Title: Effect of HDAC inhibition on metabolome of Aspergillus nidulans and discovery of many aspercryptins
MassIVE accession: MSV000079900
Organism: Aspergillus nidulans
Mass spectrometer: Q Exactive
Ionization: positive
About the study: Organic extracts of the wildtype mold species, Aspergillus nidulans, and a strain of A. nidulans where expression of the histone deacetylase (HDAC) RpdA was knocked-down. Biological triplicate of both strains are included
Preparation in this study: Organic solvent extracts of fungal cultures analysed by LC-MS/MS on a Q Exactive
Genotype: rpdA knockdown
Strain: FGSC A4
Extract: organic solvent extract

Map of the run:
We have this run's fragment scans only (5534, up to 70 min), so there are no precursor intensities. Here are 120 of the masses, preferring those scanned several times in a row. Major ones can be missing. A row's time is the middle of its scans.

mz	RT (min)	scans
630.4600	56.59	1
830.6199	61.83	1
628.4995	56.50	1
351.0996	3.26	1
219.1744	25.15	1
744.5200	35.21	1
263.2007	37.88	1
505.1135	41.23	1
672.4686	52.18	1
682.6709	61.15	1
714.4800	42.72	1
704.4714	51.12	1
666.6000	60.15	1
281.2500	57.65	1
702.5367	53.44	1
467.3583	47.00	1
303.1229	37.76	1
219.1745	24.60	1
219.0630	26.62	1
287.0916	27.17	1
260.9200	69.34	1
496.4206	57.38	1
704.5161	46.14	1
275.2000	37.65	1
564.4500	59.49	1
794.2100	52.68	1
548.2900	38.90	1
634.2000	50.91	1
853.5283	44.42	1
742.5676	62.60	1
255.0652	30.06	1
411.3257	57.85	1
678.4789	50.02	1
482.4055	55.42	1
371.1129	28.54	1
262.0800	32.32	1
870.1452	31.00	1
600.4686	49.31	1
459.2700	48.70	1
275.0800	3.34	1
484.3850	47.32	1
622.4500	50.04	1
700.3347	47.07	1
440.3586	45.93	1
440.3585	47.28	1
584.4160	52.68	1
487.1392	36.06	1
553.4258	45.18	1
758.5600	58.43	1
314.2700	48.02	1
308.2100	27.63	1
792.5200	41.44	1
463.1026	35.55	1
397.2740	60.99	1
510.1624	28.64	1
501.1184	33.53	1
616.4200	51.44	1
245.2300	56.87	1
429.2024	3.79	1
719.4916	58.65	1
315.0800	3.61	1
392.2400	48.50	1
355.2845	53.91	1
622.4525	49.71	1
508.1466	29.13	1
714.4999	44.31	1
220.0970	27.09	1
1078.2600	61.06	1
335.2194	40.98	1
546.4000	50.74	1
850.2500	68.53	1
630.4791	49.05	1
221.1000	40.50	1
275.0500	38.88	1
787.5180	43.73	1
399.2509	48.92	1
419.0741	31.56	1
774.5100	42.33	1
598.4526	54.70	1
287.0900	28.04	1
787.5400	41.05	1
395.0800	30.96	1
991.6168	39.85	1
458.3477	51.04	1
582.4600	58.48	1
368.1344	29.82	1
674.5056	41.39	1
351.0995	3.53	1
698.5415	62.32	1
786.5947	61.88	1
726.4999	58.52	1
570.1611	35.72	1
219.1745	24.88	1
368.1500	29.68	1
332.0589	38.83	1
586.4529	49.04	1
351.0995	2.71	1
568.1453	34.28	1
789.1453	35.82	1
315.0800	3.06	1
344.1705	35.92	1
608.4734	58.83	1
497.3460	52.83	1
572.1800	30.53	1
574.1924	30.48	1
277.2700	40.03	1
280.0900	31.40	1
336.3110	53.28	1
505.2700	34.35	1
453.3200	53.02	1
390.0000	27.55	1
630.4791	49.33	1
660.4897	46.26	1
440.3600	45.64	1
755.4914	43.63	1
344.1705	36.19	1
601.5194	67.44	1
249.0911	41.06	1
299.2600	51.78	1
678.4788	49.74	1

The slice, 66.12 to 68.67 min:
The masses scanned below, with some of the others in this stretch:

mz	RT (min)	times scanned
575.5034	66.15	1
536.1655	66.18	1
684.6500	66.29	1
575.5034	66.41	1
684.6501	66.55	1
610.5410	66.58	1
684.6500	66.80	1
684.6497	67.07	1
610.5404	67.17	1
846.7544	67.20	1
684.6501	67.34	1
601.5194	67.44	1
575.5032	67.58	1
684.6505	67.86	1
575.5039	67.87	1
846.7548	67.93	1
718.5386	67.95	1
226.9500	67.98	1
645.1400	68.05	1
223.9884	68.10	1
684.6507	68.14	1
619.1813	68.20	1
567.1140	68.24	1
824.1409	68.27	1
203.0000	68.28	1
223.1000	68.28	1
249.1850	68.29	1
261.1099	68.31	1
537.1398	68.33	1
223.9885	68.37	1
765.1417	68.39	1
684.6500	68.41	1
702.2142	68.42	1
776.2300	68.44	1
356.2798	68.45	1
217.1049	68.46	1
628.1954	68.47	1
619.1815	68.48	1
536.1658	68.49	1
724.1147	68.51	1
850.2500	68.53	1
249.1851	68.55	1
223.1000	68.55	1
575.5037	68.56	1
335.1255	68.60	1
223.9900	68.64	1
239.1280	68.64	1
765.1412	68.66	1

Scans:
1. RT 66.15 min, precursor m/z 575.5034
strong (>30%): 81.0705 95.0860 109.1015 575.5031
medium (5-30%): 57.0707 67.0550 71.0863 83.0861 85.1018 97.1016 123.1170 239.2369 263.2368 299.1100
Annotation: Ion C37H67O4+, likely [M+H-H2O]+ of C37H68O5; structure open. Confidence 0.89.
Peak formulas, by exact mass:
  57.0707: C4H9+
  67.0550: C5H7+
  71.0863: C5H11+
  81.0705: C6H9+
  83.0861: C6H11+
  85.1018: C6H13+
  95.0860: C7H11+
  97.1016: C7H13+
  109.1015: C8H13+
  123.1170: C9H15+
  239.2369: C16H31O+
  263.2368: C18H31O+
  575.5031: precursor

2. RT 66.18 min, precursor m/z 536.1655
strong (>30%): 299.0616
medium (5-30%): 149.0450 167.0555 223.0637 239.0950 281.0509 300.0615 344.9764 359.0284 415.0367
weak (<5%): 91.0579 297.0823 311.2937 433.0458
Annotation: Reads as siloxane background ion. Confidence 0.95.

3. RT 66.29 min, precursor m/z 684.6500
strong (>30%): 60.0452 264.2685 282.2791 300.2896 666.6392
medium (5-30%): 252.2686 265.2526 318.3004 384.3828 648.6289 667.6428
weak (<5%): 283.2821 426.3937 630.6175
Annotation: Ion C42H86NO5+, likely [M+H]+ of C42H85NO5; structure open. Confidence 0.97.
Peak formulas, by exact mass:
  60.0452: C2H6NO+
  252.2686: C17H34N+
  264.2685: C18H34N+
  265.2526: C18H33O+
  282.2791: C18H36NO+
  300.2896: C18H38NO2+
  318.3004: C18H40NO3+
  648.6289: C42H82NO3+ (2 H2O lost)
  666.6392: C42H84NO4+ (H2O lost)

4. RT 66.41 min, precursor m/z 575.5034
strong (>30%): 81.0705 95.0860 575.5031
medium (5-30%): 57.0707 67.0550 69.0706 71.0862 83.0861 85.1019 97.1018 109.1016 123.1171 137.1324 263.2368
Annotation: Ion C37H67O4+, likely [M+H-H2O]+ of C37H68O5; structure open. Confidence 0.93. Likely class: Glycerolipids.
Peak formulas, by exact mass:
  57.0707: C4H9+
  67.0550: C5H7+
  69.0706: C5H9+
  71.0862: C5H11+
  81.0705: C6H9+
  83.0861: C6H11+
  85.1019: C6H13+
  95.0860: C7H11+
  97.1018: C7H13+
  109.1016: C8H13+
  123.1171: C9H15+
  137.1324: C10H17+
  263.2368: C18H31O+
  575.5031: precursor

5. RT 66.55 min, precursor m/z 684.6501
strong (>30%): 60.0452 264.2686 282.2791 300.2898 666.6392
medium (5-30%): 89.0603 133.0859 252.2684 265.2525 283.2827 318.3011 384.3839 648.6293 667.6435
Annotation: Ion C42H86NO5+, likely [M+H]+ of C42H85NO5; structure open. Confidence 0.97. Likely class: Sphingolipids.
Peak formulas, by exact mass:
  60.0452: C2H6NO+
  252.2684: C17H34N+
  264.2686: C18H34N+
  265.2525: C18H33O+
  282.2791: C18H36NO+
  300.2898: C18H38NO2+
  318.3011: C18H40NO3+
  384.3839: C24H50NO2+
  648.6293: C42H82NO3+ (2 H2O lost)
  666.6392: C42H84NO4+ (H2O lost)

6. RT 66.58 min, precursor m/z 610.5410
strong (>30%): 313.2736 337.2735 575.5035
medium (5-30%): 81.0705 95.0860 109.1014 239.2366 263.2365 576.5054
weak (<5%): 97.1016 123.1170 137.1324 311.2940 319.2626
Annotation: The fragments point to diacylglycerol: DG 16:0_18:2, C37H68O5, [M+NH4]+.
Peak formulas, by exact mass:
  81.0705: C6H9+
  95.0860: C7H11+
  97.1016: C7H13+
  109.1014: C8H13+
  123.1170: C9H15+
  313.2736: C19H37O3+
  337.2735: C21H37O3+
  575.5035: C37H67O4+ (H2O + NH3 lost)

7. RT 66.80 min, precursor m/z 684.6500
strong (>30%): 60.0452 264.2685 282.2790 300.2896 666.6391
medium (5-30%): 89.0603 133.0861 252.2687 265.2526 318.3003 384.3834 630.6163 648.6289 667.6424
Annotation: Ion C42H86NO5+, likely [M+H]+ of C42H85NO5; structure open. Confidence 0.99. Likely class: Sphingolipids.
Peak formulas, by exact mass:
  60.0452: C2H6NO+
  252.2687: C17H34N+
  264.2685: C18H34N+
  265.2526: C18H33O+
  282.2790: C18H36NO+
  300.2896: C18H38NO2+
  318.3003: C18H40NO3+
  384.3834: C24H50NO2+
  648.6289: C42H82NO3+ (2 H2O lost)
  666.6391: C42H84NO4+ (H2O lost)

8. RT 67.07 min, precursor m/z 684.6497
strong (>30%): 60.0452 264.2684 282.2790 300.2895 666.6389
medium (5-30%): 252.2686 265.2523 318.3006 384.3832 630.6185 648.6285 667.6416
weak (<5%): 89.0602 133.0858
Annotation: Ion C42H86NO5+, likely [M+H]+ of C42H85NO5; structure open. Confidence 0.97. Likely class: Sphingolipids.
Peak formulas, by exact mass:
  60.0452: C2H6NO+
  252.2686: C17H34N+
  264.2684: C18H34N+
  265.2523: C18H33O+
  282.2790: C18H36NO+
  300.2895: C18H38NO2+
  318.3006: C18H40NO3+
  384.3832: C24H50NO2+
  630.6185: C42H80NO2+ (3 H2O lost)
  648.6285: C42H82NO3+ (2 H2O lost)
  666.6389: C42H84NO4+ (H2O lost)

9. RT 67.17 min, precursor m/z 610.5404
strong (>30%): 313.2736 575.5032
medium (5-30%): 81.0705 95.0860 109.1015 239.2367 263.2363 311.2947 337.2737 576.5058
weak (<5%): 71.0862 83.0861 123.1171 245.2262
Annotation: DG 16:0_18:2, C37H68O5, [M+NH4]+; diacylglycerol by its class-specific fragments. Chain lengths come from the fragments; sn-positions and double-bond positions are open.
Peak formulas, by exact mass:
  81.0705: C6H9+
  95.0860: C7H11+
  109.1015: C8H13+
  123.1171: C9H15+
  239.2367: C16H31O+
  245.2262: C18H29+
  311.2947: C20H39O2+
  313.2736: C19H37O3+
  337.2737: C21H37O3+
  575.5032: C37H67O4+ (H2O + NH3 lost)

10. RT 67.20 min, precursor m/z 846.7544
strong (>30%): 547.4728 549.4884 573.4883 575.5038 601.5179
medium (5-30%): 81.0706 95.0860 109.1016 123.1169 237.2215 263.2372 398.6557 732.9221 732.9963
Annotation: triacylglycerol; TG 50:3; C53H96O6; [M+NH4]+.
Peak formulas, by exact mass:
  81.0706: C6H9+
  95.0860: C7H11+
  109.1016: C8H13+
  123.1169: C9H15+
  237.2215: C16H29O+
  263.2372: C18H31O+
  547.4728: C35H63O4+
  549.4884: C35H65O4+
  573.4883: C37H65O4+
  575.5038: C37H67O4+

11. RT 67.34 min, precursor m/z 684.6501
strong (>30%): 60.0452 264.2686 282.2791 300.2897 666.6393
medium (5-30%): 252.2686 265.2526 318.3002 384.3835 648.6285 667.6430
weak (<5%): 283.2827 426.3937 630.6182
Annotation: Ion C42H86NO5+, likely [M+H]+ of C42H85NO5; structure open. Confidence 0.97. Likely class: Sphingolipids.
Peak formulas, by exact mass:
  60.0452: C2H6NO+
  252.2686: C17H34N+
  264.2686: C18H34N+
  265.2526: C18H33O+
  282.2791: C18H36NO+
  300.2897: C18H38NO2+
  318.3002: C18H40NO3+
  384.3835: C24H50NO2+
  648.6285: C42H82NO3+ (2 H2O lost)
  666.6393: C42H84NO4+ (H2O lost)

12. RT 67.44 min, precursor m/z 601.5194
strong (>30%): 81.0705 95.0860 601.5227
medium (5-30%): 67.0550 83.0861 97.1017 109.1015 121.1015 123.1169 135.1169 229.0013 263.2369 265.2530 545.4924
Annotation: Ion C39H69O4+, likely [M+H-H2O]+ of C39H70O5; structure open. Confidence 0.89. Likely class: Glycerolipids.
Peak formulas, by exact mass:
  67.0550: C5H7+
  81.0705: C6H9+
  83.0861: C6H11+
  95.0860: C7H11+
  97.1017: C7H13+
  109.1015: C8H13+
  121.1015: C9H13+
  123.1169: C9H15+
  135.1169: C10H15+
  263.2369: C18H31O+
  265.2530: C18H33O+
  545.4924: C36H65O3+ (C3H4O lost)
  601.5227: precursor

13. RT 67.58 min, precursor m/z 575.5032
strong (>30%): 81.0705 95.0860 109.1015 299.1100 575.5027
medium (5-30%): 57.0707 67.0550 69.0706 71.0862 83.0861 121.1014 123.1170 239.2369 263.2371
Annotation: Ion C37H67O4+, likely [M+H-H2O]+ of C37H68O5; structure open. Confidence 0.93. Likely class: Glycerolipids.
Peak formulas, by exact mass:
  57.0707: C4H9+
  67.0550: C5H7+
  69.0706: C5H9+
  71.0862: C5H11+
  81.0705: C6H9+
  83.0861: C6H11+
  95.0860: C7H11+
  109.1015: C8H13+
  121.1014: C9H13+
  123.1170: C9H15+
  239.2369: C16H31O+
  263.2371: C18H31O+
  575.5027: precursor

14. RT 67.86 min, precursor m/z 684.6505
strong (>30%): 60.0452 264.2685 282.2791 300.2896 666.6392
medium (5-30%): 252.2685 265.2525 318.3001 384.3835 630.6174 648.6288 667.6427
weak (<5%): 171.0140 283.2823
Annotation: Ion C42H86NO5+, likely [M+H]+ of C42H85NO5; structure open. Confidence 0.98. Likely class: Sphingolipids.
Peak formulas, by exact mass:
  60.0452: C2H6NO+
  252.2685: C17H34N+
  264.2685: C18H34N+
  265.2525: C18H33O+
  282.2791: C18H36NO+
  300.2896: C18H38NO2+
  318.3001: C18H40NO3+
  384.3835: C24H50NO2+
  630.6174: C42H80NO2+ (3 H2O lost)
  648.6288: C42H82NO3+ (2 H2O lost)
  666.6392: C42H84NO4+ (H2O lost)

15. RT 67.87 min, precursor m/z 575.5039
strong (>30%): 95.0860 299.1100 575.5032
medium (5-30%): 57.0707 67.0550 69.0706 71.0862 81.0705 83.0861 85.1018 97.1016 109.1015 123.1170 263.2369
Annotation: Best ion formula, uncertain: C37H67O4+. Confidence 0.88. Likely class: Glycerolipids.
Peak formulas, by exact mass:
  57.0707: C4H9+
  67.0550: C5H7+
  69.0706: C5H9+
  71.0862: C5H11+
  81.0705: C6H9+
  83.0861: C6H11+
  85.1018: C6H13+
  95.0860: C7H11+
  97.1016: C7H13+
  109.1015: C8H13+
  123.1170: C9H15+
  263.2369: C18H31O+
  575.5032: precursor

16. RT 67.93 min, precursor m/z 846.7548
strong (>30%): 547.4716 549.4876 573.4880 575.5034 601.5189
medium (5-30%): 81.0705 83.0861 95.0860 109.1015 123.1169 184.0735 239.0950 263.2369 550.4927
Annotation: triacylglycerol; TG 50:3; C53H96O6; [M+NH4]+.
Peak formulas, by exact mass:
  81.0705: C6H9+
  83.0861: C6H11+
  95.0860: C7H11+
  109.1015: C8H13+
  123.1169: C9H15+
  263.2369: C18H31O+
  547.4716: C35H63O4+
  549.4876: C35H65O4+
  573.4880: C37H65O4+
  575.5034: C37H67O4+
  601.5189: C39H69O4+

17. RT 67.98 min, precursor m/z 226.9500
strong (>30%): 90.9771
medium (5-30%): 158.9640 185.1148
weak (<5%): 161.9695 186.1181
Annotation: Reads as salt cluster ion. Confidence 0.65.

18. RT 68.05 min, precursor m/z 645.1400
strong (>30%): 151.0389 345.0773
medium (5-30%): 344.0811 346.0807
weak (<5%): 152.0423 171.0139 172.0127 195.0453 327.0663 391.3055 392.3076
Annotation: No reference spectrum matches. No confident formula.

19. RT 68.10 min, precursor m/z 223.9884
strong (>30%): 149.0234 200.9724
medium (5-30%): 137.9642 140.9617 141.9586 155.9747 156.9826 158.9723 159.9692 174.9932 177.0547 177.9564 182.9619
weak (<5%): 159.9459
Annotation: Reads as inorganic or metal-containing ion. Confidence 0.80.

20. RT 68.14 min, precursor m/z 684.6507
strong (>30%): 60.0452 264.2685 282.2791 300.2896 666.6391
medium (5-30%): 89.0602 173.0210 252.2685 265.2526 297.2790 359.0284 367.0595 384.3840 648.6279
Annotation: Composition C42H86NO5+; not identified further. Confidence 1.00.
Peak formulas, by exact mass:
  60.0452: C2H6NO+
  252.2685: C17H34N+
  264.2685: C18H34N+
  265.2526: C18H33O+
  282.2791: C18H36NO+
  297.2790: C19H37O2+
  300.2896: C18H38NO2+
  384.3840: C24H50NO2+
  648.6279: C42H82NO3+ (2 H2O lost)
  666.6391: C42H84NO4+ (H2O lost)

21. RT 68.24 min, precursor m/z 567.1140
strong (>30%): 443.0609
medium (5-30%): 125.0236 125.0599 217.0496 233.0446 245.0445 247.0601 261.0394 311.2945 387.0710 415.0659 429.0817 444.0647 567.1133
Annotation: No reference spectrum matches. Candidate ion formulas, none certain: C28H23O13+, score 0.86. If C28H23O13+: fragments: 443.0609 C21H15O11+, 429.0817 C21H17O10+, 415.0659 C20H15O10+, 387.0710 C19H15O9+, 261.0394 C13H9O6+, 247.0601 C13H11O5+, 245.0445 C13H9O5+, 233.0446 C12H9O5+, 217.0496 C12H9O4+, 125.0599 C7H9O2+, 125.0236 C6H5O3+.

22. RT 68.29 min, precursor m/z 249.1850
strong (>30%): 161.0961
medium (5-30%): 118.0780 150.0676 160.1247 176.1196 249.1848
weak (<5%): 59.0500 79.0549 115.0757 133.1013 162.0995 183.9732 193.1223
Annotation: Composition C16H25O2+; not identified further. Confidence 0.98.
Peak formulas, by exact mass:
  118.0780: C9H10+•
  150.0676: C9H10O2+•
  160.1247: C12H16+•
  161.0961: C11H13O+ (C5H12O lost)
  176.1196: C12H16O+•
  249.1848: precursor

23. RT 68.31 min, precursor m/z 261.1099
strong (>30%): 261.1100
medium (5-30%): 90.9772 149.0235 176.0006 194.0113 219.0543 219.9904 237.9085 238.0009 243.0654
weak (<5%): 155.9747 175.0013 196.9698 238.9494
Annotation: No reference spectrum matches. No confident formula.

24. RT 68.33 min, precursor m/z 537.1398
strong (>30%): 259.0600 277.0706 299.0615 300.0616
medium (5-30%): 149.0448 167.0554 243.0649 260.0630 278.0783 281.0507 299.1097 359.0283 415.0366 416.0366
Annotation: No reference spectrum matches. No confident formula.

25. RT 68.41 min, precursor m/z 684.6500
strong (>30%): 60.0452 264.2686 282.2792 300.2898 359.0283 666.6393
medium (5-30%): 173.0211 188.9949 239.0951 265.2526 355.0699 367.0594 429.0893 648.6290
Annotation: Ion C42H86NO5+, likely [M+H]+ of C42H85NO5; structure open. Confidence 0.97. Likely class: Sphingolipids.
Peak formulas, by exact mass:
  60.0452: C2H6NO+
  264.2686: C18H34N+
  265.2526: C18H33O+
  282.2792: C18H36NO+
  300.2898: C18H38NO2+
  648.6290: C42H82NO3+ (2 H2O lost)
  666.6393: C42H84NO4+ (H2O lost)

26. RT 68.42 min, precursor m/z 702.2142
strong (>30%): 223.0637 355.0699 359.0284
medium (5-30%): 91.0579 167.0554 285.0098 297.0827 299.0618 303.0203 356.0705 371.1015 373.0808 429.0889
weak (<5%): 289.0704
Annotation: Reads as siloxane background ion. Confidence 0.95.

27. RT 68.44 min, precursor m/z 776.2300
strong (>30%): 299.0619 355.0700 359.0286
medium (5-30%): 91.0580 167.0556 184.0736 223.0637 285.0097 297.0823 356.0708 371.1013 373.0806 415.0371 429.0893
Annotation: Reads as siloxane background ion. Confidence 0.95.

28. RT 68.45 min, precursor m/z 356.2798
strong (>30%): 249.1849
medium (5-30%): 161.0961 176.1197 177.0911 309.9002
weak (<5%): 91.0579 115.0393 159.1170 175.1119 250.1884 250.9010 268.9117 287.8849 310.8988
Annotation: Best ion formula, uncertain: C20H38NO4+. This scan alone may not settle the call. Some main peaks are unassigned, so the spectrum may be mixed.

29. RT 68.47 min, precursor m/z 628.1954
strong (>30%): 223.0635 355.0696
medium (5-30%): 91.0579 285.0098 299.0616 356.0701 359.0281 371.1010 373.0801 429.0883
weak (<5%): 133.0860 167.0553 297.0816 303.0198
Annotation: Reads as siloxane background ion. Confidence 0.95.

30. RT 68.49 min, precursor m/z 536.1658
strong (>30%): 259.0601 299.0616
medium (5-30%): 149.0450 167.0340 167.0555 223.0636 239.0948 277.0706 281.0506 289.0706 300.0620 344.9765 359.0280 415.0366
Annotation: Reads as siloxane background ion. Confidence 0.95.

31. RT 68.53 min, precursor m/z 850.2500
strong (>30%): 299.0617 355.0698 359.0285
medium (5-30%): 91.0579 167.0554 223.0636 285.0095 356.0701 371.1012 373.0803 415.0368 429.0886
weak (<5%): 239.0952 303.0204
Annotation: Reads as siloxane background ion. Confidence 0.95.

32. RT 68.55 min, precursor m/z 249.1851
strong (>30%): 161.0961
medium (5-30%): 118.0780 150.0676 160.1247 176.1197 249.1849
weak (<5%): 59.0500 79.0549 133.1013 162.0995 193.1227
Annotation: Composition C16H25O2+; not identified further. Confidence 0.98.
Peak formulas, by exact mass:
  118.0780: C9H10+•
  150.0676: C9H10O2+•
  160.1247: C12H16+•
  161.0961: C11H13O+ (C5H12O lost)
  176.1197: C12H16O+•
  249.1849: precursor

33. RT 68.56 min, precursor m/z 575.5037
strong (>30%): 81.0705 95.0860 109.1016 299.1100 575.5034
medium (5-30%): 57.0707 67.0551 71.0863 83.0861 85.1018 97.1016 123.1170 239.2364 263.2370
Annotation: Composition C37H67O4+; not identified further. Confidence 1.00. Likely class: Glycerolipids.
Peak formulas, by exact mass:
  57.0707: C4H9+
  67.0551: C5H7+
  71.0863: C5H11+
  81.0705: C6H9+
  83.0861: C6H11+
  85.1018: C6H13+
  95.0860: C7H11+
  97.1016: C7H13+
  109.1016: C8H13+
  123.1170: C9H15+
  263.2370: C18H31O+
  575.5034: precursor

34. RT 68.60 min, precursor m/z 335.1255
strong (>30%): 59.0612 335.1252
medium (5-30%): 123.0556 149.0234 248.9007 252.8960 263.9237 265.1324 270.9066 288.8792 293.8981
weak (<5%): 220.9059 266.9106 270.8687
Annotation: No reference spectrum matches. No confident formula. Low-mass fragments fit 123.0556 C6H7N2O+, 59.0612 C2H7N2+.

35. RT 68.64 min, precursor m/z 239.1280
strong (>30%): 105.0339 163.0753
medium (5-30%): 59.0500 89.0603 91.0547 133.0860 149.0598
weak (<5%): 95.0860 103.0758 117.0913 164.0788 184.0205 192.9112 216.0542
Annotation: Ion C13H19O4+, likely [M+H]+ of C13H18O4; structure open. Confidence 0.98. Likely class: Benzene and substituted derivatives.
Peak formulas, by exact mass:
  59.0500: C3H7O+
  89.0603: C4H9O2+
  91.0547: C7H7+
  105.0339: C7H5O+
  133.0860: C6H13O3+
  149.0598: C9H9O2+ (C4H10O2 lost)
  163.0753: C10H11O2+ (C3H8O2 lost)

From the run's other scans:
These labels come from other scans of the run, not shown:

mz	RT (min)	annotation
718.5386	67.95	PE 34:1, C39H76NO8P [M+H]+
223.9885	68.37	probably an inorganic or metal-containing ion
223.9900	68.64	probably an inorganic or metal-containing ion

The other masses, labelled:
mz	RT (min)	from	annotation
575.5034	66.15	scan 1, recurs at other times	probably C37H68O5 [M+H-H2O]+ (perhaps background, or a peak's tail)
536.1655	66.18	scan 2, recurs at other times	probably a siloxane background ion (perhaps background, or a peak's tail)
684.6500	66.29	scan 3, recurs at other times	probably C42H85NO5 [M+H]+ (perhaps background, or a peak's tail)
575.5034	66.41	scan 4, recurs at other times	probably C37H68O5 [M+H-H2O]+ (perhaps background, or a peak's tail)
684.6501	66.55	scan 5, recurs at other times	probably C42H85NO5 [M+H]+ (perhaps background, or a peak's tail)
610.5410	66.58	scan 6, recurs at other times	DG 16:0_18:2, C37H68O5 [M+NH4]+ (perhaps background, or a peak's tail)
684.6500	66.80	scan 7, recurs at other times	probably C42H85NO5 [M+H]+ (perhaps background, or a peak's tail)
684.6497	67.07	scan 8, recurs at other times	probably C42H85NO5 [M+H]+ (perhaps background, or a peak's tail)
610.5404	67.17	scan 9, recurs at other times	DG 16:0_18:2, C37H68O5 [M+NH4]+ (perhaps background, or a peak's tail)
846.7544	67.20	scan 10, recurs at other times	TG 50:3, C53H96O6 [M+NH4]+ (perhaps background, or a peak's tail)
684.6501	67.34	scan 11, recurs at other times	probably C42H85NO5 [M+H]+ (perhaps background, or a peak's tail)
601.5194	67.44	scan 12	probably C39H70O5 [M+H-H2O]+
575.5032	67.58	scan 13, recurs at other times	probably C37H68O5 [M+H-H2O]+ (perhaps background, or a peak's tail)
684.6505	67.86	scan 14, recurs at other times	probably C42H85NO5 [M+H]+ (perhaps background, or a peak's tail)
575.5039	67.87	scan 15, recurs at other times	tentatively C37H67O4+ (perhaps background, or a peak's tail)
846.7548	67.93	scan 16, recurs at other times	TG 50:3, C53H96O6 [M+NH4]+ (perhaps background, or a peak's tail)
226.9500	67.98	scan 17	probably a salt cluster ion
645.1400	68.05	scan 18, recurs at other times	unknown (perhaps background, or a peak's tail)
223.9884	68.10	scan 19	probably an inorganic or metal-containing ion
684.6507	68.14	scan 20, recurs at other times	C42H86NO5+ (perhaps background, or a peak's tail)
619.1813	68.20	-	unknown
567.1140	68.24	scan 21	unknown
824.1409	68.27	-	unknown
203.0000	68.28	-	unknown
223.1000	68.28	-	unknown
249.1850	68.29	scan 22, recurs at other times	C16H25O2+ (perhaps background, or a peak's tail)
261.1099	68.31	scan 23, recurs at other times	unknown (perhaps background, or a peak's tail)
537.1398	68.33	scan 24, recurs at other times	unknown (perhaps background, or a peak's tail)
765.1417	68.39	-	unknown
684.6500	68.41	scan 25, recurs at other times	probably C42H85NO5 [M+H]+ (perhaps background, or a peak's tail)
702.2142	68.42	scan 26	probably a siloxane background ion
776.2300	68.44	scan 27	probably a siloxane background ion
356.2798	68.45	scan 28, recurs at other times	tentatively C20H38NO4+ (the spectrum may be mixed) (perhaps background, or a peak's tail)
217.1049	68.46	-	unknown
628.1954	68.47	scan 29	probably a siloxane background ion
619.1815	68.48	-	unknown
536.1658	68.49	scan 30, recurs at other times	probably a siloxane background ion (perhaps background, or a peak's tail)
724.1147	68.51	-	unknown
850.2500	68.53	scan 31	probably a siloxane background ion
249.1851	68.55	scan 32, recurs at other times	C16H25O2+ (perhaps background, or a peak's tail)
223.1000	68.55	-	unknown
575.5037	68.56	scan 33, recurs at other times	C37H67O4+ (perhaps background, or a peak's tail)
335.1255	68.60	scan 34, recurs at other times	unknown (perhaps background, or a peak's tail)
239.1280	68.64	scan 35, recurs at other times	probably C13H18O4 [M+H]+ (perhaps background, or a peak's tail)
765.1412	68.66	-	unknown